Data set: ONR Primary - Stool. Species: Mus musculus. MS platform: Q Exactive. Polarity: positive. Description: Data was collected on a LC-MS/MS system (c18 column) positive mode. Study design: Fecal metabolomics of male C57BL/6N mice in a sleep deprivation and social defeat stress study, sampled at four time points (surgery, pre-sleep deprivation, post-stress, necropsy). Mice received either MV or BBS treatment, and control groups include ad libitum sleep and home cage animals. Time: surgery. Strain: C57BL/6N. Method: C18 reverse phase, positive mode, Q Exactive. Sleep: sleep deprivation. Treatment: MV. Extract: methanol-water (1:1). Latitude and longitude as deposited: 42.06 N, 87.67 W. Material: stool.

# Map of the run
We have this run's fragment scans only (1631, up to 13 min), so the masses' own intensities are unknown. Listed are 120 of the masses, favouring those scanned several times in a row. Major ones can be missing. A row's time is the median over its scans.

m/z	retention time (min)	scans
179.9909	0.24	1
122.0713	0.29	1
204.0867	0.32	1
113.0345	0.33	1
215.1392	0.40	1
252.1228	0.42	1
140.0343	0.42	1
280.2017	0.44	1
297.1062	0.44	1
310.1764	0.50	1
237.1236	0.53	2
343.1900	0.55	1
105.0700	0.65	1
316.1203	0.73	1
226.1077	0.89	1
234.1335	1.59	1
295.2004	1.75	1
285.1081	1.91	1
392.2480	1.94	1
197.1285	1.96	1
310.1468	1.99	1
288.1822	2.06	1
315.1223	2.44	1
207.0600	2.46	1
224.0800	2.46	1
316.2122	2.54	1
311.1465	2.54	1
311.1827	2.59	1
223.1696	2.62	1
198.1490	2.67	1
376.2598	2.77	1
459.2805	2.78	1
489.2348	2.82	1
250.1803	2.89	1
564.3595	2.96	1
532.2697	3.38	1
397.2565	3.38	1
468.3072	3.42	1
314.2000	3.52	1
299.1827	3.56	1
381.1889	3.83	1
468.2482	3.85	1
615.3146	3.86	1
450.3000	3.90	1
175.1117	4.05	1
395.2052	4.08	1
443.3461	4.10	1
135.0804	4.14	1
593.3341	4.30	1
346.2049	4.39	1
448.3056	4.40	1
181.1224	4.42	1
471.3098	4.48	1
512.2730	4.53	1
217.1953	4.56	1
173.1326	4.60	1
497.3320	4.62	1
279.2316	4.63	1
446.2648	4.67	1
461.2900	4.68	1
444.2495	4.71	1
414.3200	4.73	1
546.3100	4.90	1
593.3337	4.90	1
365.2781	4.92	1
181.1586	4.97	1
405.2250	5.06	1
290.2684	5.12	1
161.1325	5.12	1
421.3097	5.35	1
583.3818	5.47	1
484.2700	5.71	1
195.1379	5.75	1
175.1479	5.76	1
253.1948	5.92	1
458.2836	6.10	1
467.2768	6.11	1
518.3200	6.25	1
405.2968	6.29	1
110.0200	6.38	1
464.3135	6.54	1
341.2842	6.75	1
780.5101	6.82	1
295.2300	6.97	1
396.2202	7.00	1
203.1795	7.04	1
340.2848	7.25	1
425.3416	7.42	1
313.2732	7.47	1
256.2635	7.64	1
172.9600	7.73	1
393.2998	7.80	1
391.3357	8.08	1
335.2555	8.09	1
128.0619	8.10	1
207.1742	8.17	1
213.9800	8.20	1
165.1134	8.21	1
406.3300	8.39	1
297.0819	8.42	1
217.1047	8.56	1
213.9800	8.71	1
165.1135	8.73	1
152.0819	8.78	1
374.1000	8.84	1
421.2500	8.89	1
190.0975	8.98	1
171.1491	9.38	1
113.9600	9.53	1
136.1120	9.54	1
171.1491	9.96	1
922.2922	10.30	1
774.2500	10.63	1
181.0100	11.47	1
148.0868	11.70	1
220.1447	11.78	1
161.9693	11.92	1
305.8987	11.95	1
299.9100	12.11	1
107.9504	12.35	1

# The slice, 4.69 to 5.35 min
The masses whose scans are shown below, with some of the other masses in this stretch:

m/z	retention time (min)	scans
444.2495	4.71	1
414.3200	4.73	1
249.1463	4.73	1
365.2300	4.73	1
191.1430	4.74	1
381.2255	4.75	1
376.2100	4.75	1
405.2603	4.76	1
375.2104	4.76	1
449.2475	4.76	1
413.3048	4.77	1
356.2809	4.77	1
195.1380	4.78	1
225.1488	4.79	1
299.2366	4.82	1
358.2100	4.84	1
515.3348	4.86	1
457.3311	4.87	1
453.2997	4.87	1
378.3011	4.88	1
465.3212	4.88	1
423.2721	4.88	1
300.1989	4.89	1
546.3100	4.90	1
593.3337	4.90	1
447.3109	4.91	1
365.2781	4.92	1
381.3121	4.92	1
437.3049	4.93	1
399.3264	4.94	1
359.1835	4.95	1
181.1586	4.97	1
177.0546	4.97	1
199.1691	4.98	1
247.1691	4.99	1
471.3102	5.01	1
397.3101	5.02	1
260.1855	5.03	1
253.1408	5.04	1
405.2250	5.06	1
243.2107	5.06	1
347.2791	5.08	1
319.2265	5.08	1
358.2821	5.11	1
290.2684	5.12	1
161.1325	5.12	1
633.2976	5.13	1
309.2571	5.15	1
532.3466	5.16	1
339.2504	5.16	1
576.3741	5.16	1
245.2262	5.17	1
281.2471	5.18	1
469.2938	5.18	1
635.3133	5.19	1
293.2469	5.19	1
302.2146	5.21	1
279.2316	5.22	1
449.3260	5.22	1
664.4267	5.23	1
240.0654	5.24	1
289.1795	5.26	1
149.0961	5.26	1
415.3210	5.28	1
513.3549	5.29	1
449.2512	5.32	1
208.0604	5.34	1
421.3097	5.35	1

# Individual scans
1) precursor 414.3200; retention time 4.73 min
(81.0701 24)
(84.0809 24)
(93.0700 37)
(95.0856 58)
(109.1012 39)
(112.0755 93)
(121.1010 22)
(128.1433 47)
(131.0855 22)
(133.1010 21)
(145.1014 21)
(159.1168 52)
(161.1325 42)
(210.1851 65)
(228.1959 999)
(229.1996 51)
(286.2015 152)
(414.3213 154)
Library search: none. Candidate ion formulas, none certain: C23H44NO5+, score 0.46. Small ions: 159.1168 C12H15+, 112.0755 C6H10NO+, 95.0856 C7H11+.

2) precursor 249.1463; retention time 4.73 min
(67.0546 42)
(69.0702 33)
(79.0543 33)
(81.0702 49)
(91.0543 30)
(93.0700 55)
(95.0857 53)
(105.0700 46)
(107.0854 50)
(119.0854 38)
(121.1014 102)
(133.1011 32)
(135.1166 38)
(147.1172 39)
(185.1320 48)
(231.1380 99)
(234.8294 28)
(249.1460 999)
C13H22NaO3+; most likely C13H22O3 as [M+Na]+. No structure assigned. Another ion of the same compound would help confirm this. Estimated probability 0.77.
Peaks: 67.0546: C5H7+; 69.0702: C5H9+; 79.0543: C6H7+; 81.0702: C6H9+; 91.0543: C7H7+; 93.0700: C7H9+; 95.0857: C7H11+; 105.0700: C8H9+; 107.0854: C8H11+; 119.0854: C9H11+; 121.1014: C9H13+; 133.1011: C10H13+; 135.1166: C10H15+; 147.1172: C11H15+; 249.1460: C13H22NaO3+ (precursor)

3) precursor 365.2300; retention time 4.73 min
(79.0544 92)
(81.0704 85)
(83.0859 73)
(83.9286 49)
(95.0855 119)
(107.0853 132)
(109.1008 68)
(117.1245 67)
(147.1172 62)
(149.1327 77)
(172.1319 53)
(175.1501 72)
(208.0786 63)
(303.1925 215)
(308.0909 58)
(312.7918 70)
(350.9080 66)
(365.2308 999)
Ion formula C19H34NaO5+; adduct and structure open. Another ion of the same compound would help confirm this. Estimated probability 0.92.
Peaks: 79.0544: C6H7+; 81.0704: C6H9+; 83.0859: C6H11+; 95.0855: C7H11+; 107.0853: C8H11+; 109.1008: C8H13+; 147.1172: C11H15+; 149.1327: C11H17+; 303.1925: C17H28NaO3+ loss of C2H6O2; 365.2308: C19H34NaO5+ (precursor)

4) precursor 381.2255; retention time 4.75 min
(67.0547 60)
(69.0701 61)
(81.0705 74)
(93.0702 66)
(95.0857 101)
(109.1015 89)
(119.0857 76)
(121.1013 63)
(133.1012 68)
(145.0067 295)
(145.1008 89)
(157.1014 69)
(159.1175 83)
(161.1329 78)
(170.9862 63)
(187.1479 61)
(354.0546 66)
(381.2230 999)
Ion formula probably C19H34NaO6+. Another ion of the same compound would help confirm this. Estimated probability 0.60.
Peaks: 67.0547: C5H7+; 69.0701: C5H9+; 81.0705: C6H9+; 93.0702: C7H9+; 95.0857: C7H11+; 109.1015: C8H13+; 119.0857: C9H11+; 121.1013: C9H13+; 133.1012: C10H13+; 145.1008: C11H13+; 157.1014: C12H13+; 159.1175: C12H15+; 161.1329: C12H17+; 187.1479: C14H19+; 381.2230: C19H34NaO6+ (precursor)

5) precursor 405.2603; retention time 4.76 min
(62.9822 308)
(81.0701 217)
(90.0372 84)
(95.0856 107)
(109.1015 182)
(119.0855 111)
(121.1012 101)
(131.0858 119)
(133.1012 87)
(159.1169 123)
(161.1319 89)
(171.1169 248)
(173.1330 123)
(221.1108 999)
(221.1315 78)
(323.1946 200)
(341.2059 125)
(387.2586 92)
Ion formula probably C22H38NaO5+. A better scan would help confirm this.

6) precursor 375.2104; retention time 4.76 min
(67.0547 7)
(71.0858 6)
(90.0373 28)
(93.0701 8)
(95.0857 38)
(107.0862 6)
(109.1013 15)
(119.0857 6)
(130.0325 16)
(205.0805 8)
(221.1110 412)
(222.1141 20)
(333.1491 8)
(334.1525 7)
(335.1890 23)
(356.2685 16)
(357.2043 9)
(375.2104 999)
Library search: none. Candidate ion formulas, none certain: C21H31N2O2S+, score 0.32. Small ions: 95.0857 C7H11+.

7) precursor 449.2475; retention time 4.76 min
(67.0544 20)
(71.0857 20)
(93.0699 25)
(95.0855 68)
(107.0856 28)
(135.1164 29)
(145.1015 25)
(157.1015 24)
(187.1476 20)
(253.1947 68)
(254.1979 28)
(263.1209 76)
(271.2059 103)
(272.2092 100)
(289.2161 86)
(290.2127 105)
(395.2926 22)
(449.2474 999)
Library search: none. Candidate ion formulas, none certain: C24H37N2O4S+, score 0.19. Small ions: 157.1015 C12H13+, 145.1015 C11H13+, 135.1164 C10H15+, 107.0856 C8H11+, 95.0855 C7H11+, 93.0699 C7H9+, 71.0857 C5H11+, 67.0544 C5H7+.

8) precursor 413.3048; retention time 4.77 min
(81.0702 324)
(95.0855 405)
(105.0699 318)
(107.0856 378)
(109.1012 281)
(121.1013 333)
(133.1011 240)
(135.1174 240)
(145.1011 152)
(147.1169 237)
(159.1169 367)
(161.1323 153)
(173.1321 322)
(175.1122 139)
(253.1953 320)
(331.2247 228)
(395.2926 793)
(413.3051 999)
Ion formula C27H41O3+; adduct and structure open. Estimated probability 1.00. Likely class: Steroids and steroid derivatives.
Peaks: 81.0702: C6H9+; 95.0855: C7H11+; 105.0699: C8H9+; 107.0856: C8H11+; 109.1012: C8H13+; 121.1013: C9H13+; 133.1011: C10H13+; 135.1174: C10H15+; 145.1011: C11H13+; 147.1169: C11H15+; 159.1169: C12H15+; 161.1323: C12H17+; 173.1321: C13H17+; 175.1122: C12H15O+; 253.1953: C19H25+; 413.3051: C27H41O3+ (precursor)

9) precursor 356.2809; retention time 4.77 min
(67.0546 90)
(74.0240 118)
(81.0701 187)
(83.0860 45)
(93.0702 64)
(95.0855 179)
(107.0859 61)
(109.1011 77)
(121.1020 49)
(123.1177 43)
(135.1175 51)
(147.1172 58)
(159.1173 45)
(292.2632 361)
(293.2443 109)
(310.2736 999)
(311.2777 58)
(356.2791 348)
C20H38NO4+; most likely C20H37NO4 as [M+H]+. No structure assigned. A better scan would help confirm this. Estimated probability 0.73.
Structure candidates for C20H37NO4 [M+H]+, most likely first: 0.10 NC(CCCCCCCCC=CCCCCCCCC(=O)O)C(=O)O (in silico); 0.08 18-(carboxymethylamino)octadec-9-enoic acid, O=C(O)CCCCCCCC=CCCCCCCCCNCC(=O)O; 0.82 other
Peaks: 67.0546: C5H7+; 74.0240: C2H4NO2+; 81.0701: C6H9+; 83.0860: C6H11+; 93.0702: C7H9+; 95.0855: C7H11+; 107.0859: C8H11+; 109.1011: C8H13+; 121.1020: C9H13+; 123.1177: C9H15+; 135.1175: C10H15+; 147.1172: C11H15+; 159.1173: C12H15+; 292.2632: C19H34NO+ loss of CH2O2 + H2O; 310.2736: C19H36NO2+ loss of CH2O2; 356.2791: C20H38NO4+ (precursor)

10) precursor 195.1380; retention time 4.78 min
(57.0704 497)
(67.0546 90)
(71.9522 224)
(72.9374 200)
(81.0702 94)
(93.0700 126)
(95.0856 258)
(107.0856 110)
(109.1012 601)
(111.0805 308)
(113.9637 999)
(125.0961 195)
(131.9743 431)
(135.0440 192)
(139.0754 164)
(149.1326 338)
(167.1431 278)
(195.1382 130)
C12H19O2+; most likely C12H18O2 as [M+H]+. No structure assigned. Estimated probability 0.73.
Peaks: 57.0704: C4H9+; 67.0546: C5H7+; 81.0702: C6H9+; 93.0700: C7H9+; 95.0856: C7H11+; 107.0856: C8H11+ loss of C4H8O2; 109.1012: C8H13+ loss of C4H6O2; 111.0805: C7H11O+ loss of C5H8O; 125.0961: C8H13O+ loss of C4H6O; 139.0754: C8H11O2+ loss of C4H8; 149.1326: C11H17+ loss of CH2O2; 167.1431: C11H19O+ loss of CO; 195.1382: C12H19O2+ (precursor)

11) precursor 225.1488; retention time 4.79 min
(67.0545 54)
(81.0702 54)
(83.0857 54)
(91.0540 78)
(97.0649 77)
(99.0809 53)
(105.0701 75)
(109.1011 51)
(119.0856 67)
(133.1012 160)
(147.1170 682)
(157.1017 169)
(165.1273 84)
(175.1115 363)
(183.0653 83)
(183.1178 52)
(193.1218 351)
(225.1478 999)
C13H21O3+; most likely C13H20O3 as [M+H]+. No structure assigned. Estimated probability 0.74.
Structure candidates for C13H20O3 [M+H]+, most likely first: 0.06 Methyl jasmonate, CCC=CCC1C(=O)CCC1CC(=O)OC; 0.06 methyl 7-(5-oxocyclopenten-1-yl)heptanoate, COC(=O)CCCCCCC1=CCCC1=O; 0.88 other
Peaks: 67.0545: C5H7+; 81.0702: C6H9+; 83.0857: C6H11+; 91.0540: C7H7+; 97.0649: C6H9O+; 99.0809: C6H11O+; 105.0701: C8H9+; 109.1011: C8H13+; 119.0856: C9H11+; 133.1012: C10H13+ loss of C3H8O3; 147.1170: C11H15+ loss of C2H6O3; 157.1017: C12H13+; 165.1273: C11H17O+ loss of C2H4O2; 175.1115: C12H15O+; 193.1218: C12H17O2+ loss of CH4O; 225.1478: C13H21O3+ (precursor)

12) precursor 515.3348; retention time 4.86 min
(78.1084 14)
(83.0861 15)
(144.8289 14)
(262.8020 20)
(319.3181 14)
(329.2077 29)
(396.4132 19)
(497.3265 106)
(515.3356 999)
Ion formula probably C29H48NaO6+. A better scan would help confirm this.

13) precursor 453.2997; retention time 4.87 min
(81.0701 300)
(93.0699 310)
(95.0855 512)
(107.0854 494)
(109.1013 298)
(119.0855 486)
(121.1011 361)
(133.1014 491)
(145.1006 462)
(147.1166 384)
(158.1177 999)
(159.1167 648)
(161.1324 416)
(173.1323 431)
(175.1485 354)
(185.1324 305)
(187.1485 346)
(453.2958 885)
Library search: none. No formula scored well. Small ions: 173.1323 C13H17+, 161.1324 C12H17+, 159.1167 C12H15+, 158.1177 C8H16NO2+, 147.1166 C11H15+, 145.1006 C11H13+, 133.1014 C10H13+, 121.1011 C9H13+, 119.0855 C9H11+, 109.1013 C8H13+, 107.0854 C8H11+, 95.0855 C7H11+, 93.0699 C7H9+, 81.0701 C6H9+.

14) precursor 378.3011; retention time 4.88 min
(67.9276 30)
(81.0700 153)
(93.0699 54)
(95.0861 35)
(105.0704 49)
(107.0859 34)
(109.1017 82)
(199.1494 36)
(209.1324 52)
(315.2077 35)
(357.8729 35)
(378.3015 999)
Ion formula probably C23H40NO3+. Estimated probability 0.83.
Peaks: 81.0700: C6H9+; 93.0699: C7H9+; 95.0861: C7H11+; 105.0704: C8H9+; 107.0859: C8H11+; 109.1017: C8H13+; 378.3015: C23H40NO3+ (precursor)

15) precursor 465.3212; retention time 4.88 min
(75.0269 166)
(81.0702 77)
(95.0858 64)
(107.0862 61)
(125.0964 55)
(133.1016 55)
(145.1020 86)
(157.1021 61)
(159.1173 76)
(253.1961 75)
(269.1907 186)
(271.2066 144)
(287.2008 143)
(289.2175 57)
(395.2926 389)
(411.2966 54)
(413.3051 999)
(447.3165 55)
Ion formula C27H45O6+; adduct and structure open. A better scan would help confirm this.

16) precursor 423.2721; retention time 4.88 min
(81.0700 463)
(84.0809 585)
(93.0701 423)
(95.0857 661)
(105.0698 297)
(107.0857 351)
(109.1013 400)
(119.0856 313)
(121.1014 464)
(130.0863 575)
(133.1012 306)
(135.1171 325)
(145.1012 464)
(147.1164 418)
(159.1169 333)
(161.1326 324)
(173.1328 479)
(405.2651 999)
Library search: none. No formula scored well. Small ions: 173.1328 C13H17+, 161.1326 C12H17+, 159.1169 C12H15+, 147.1164 C11H15+, 145.1012 C11H13+, 135.1171 C10H15+, 133.1012 C10H13+, 130.0863 C6H12NO2+, 121.1014 C9H13+, 119.0856 C9H11+, 109.1013 C8H13+, 107.0857 C8H11+, 105.0698 C8H9+, 95.0857 C7H11+, 93.0701 C7H9+, 84.0809 C5H10N+, 81.0700 C6H9+.

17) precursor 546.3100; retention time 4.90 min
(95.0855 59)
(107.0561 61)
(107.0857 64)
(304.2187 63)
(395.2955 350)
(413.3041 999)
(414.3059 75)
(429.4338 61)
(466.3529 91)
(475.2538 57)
Ion formula C27H48NO8S+; adduct and structure open. A better scan would help confirm this.

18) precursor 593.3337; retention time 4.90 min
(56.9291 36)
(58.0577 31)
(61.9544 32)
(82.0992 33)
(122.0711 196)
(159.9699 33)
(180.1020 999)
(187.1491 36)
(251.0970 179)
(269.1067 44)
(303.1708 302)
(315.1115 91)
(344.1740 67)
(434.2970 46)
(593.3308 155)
[M+H]+ of C33H44N4O6; best candidate, uncertain: Urobilinogen, CCC1=C(C)C(Cc2[nH]c(Cc3[nH]c(CC4NC(=O)C(C)=C4CC)c(C)c3CCC(=O)O)c(CCC(=O)O)c2C)NC1=O. Estimated probability 0.58. Likely class: Tetrapyrroles and derivatives. A better scan would help confirm this.
Structure candidates for C33H44N4O6 [M+H]+, most likely first: 0.58 Urobilinogen, CCC1=C(C)C(Cc2[nH]c(Cc3[nH]c(CC4NC(=O)C(C)=C4CC)c(C)c3CCC(=O)O)c(CCC(=O)O)c2C)NC1=O; 0.05 CCC1=C(C)C(Cc2[nH]c(Cc3[nH]c(CC4NC(=O)C(CC)=C4C)c(C)c3CCC(=O)O)c(CCC(=O)O)c2C)NC1=O; 0.37 other
Peaks: 122.0711: C6H8N3+; 180.1020: C10H14NO2+; 269.1067: C19H13N2+; 303.1708: C17H23N2O3+; 593.3308: C33H45N4O6+ (precursor)

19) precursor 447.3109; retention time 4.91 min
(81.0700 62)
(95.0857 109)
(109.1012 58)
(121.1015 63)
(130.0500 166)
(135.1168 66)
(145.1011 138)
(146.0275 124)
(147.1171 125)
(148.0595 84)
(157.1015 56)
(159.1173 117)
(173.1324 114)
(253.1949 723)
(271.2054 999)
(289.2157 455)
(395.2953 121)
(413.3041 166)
C27H43O5+; most likely C27H42O5 as [M+H]+. No structure assigned. Estimated probability 0.87. Likely class: Steroids and steroid derivatives.
Peaks: 81.0700: C6H9+; 95.0857: C7H11+; 109.1012: C8H13+; 121.1015: C9H13+; 135.1168: C10H15+; 145.1011: C11H13+; 147.1171: C11H15+; 157.1015: C12H13+; 159.1173: C12H15+; 173.1324: C13H17+; 253.1949: C19H25+; 271.2054: C19H27O+; 289.2157: C19H29O2+

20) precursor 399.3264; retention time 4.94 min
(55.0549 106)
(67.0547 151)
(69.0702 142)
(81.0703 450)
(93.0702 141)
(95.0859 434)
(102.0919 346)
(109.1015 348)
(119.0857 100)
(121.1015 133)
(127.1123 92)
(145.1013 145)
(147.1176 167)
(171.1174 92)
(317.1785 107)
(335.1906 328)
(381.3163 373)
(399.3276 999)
Ion formula C27H43O2+; adduct and structure open. Estimated probability 0.98. Likely class: Steroids and steroid derivatives.
Peaks: 55.0549: C4H7+; 67.0547: C5H7+; 69.0702: C5H9+; 81.0703: C6H9+; 93.0702: C7H9+; 95.0859: C7H11+; 109.1015: C8H13+; 119.0857: C9H11+; 121.1015: C9H13+; 127.1123: C8H15O+; 145.1013: C11H13+; 147.1176: C11H15+; 171.1174: C13H15+; 381.3163: C27H41O+ loss of H2O; 399.3276: C27H43O2+ (precursor)

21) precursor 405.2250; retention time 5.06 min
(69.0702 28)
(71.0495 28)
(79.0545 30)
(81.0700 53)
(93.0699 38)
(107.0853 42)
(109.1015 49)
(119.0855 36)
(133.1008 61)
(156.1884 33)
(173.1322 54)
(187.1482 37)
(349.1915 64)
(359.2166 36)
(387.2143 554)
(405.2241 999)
C21H34NaO6+; most likely C21H34O6 as [M+Na]+. No structure assigned. Estimated probability 0.93.
Structure candidates for C21H34O6 [M+Na]+, most likely first: 0.13 Stemphyloxin I, CCC(CO)C1C(C)(O)C(=O)C2CC(C)(O)CC(C)C2C1(C)C(=O)C=CO; 0.08 CC12CCC(O)CC1CCC1C2C(O)CC2(C)C1CCC2(O)C(O)C(=O)O; 0.05 CC(=O)C1CCC2C3CCC4CC(O)C(O)(O)C(O)(O)C4(C)C3CCC12C; 0.74 other
Peaks: 69.0702: C5H9+; 71.0495: C4H7O+; 79.0545: C6H7+; 81.0700: C6H9+; 93.0699: C7H9+; 107.0853: C8H11+; 109.1015: C8H13+; 119.0855: C9H11+; 133.1008: C10H13+; 173.1322: C13H17+; 187.1482: C14H19+; 387.2143: C21H32NaO5+ loss of H2O; 405.2241: C21H34NaO6+ (precursor)

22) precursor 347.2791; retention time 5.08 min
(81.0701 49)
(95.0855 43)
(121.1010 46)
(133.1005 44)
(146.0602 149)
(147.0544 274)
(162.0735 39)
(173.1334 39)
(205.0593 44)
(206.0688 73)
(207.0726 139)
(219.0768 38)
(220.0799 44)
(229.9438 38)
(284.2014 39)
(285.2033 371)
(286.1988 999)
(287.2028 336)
Ion formula probably C19H39O5+. Another ion of the same compound would help confirm this. Much of the strong signal is not assigned to this ion.

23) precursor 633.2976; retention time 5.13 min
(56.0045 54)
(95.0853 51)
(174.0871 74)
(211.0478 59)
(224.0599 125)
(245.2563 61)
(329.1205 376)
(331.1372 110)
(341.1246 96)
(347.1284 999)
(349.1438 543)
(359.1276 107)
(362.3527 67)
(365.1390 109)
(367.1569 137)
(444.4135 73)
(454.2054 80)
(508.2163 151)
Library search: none. No formula scored well. Small ions: 174.0871 C6H12N3O3+, 95.0853 C7H11+.

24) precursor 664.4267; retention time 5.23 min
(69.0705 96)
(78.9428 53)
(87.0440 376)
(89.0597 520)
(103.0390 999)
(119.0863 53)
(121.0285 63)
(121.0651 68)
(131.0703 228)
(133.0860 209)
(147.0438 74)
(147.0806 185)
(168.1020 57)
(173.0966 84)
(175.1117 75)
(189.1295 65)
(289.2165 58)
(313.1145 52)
C33H62NO12+; most likely C33H58O12 as [M+NH4]+. No structure assigned. Estimated probability 0.91. Likely class: Benzene and substituted derivatives.
Peaks: 69.0705: C5H9+; 87.0440: C4H7O2+; 89.0597: C4H9O2+; 103.0390: C4H7O3+; 119.0863: C9H11+; 121.0285: C7H5O2+; 121.0651: C8H9O+; 131.0703: C6H11O3+; 133.0860: C6H13O3+; 147.0438: C9H7O2+; 147.0806: C10H11O+; 168.1020: C9H14NO2+; 173.0966: C12H13O+; 175.1117: C12H15O+; 289.2165: C19H29O2+

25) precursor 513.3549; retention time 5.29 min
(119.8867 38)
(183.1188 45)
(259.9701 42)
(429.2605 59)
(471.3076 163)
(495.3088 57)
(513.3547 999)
Ion formula probably C30H50NaO5+. Estimated probability 0.83.
Peaks: 429.2605: C24H38NaO5+ loss of C6H12; 471.3076: C27H44NaO5+ loss of C3H6; 513.3547: C30H50NaO5+ (precursor)

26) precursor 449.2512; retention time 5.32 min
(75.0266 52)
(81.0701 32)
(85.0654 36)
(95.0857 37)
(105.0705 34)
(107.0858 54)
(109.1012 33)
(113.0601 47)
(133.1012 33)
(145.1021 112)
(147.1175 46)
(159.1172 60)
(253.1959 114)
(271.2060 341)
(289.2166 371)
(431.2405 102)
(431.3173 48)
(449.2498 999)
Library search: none. No formula scored well. Neutral losses: H2O to 431.2405. Small ions: 159.1172 C12H15+, 147.1175 C11H15+, 133.1012 C10H13+, 113.0601 C6H9O2+, 109.1012 C8H13+, 107.0858 C8H11+, 105.0705 C8H9+, 95.0857 C7H11+, 85.0654 C5H9O+, 81.0701 C6H9+.

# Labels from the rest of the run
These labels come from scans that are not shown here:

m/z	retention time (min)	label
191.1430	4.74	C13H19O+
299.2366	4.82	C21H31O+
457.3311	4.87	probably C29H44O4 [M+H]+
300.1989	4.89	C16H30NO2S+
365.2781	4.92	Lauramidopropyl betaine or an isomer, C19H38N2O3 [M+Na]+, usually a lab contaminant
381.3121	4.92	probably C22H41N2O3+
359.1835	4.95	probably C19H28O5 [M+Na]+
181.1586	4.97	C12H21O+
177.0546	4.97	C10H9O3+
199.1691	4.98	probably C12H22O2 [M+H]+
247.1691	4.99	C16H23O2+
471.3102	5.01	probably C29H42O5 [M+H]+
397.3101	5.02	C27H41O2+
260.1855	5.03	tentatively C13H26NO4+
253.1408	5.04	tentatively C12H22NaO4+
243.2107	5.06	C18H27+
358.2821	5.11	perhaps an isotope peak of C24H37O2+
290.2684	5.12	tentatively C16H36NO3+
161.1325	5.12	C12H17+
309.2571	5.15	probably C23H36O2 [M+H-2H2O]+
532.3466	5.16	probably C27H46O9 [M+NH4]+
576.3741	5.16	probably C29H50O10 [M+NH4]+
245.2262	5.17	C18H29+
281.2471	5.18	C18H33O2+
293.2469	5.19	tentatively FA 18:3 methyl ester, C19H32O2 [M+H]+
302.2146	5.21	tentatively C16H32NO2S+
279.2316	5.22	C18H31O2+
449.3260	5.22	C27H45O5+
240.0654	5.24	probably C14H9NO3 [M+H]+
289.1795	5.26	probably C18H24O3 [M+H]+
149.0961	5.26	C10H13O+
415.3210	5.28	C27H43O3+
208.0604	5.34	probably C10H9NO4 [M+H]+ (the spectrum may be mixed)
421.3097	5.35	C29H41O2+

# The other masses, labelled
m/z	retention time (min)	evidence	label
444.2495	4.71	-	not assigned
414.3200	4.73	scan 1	not assigned
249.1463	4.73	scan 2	probably C13H22O3 [M+Na]+
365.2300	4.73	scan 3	probably C19H34NaO5+
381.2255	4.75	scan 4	tentatively C19H34NaO6+
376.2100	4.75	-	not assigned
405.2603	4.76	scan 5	tentatively C22H38NaO5+
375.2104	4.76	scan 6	not assigned
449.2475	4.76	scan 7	not assigned
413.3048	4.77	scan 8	C27H41O3+
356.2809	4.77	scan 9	probably C20H37NO4 [M+H]+
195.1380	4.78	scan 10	probably C12H18O2 [M+H]+
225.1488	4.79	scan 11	probably C13H20O3 [M+H]+
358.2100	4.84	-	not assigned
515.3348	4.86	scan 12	tentatively C29H48NaO6+
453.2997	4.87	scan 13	not assigned
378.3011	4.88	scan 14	tentatively C23H40NO3+
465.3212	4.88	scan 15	probably C27H45O6+
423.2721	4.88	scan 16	not assigned
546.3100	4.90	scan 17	probably C27H48NO8S+
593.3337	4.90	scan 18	tentatively Urobilinogen, C33H44N4O6 [M+H]+
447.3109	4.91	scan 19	probably C27H42O5 [M+H]+
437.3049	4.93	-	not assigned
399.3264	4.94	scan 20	C27H43O2+
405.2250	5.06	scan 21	probably C21H34O6 [M+Na]+
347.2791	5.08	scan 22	tentatively C19H39O5+ (the spectrum may be mixed)
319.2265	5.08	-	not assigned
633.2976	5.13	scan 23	not assigned
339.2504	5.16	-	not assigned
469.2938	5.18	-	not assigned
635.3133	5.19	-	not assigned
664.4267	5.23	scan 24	probably C33H58O12 [M+NH4]+
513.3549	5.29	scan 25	tentatively C30H50NaO5+
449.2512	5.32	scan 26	not assigned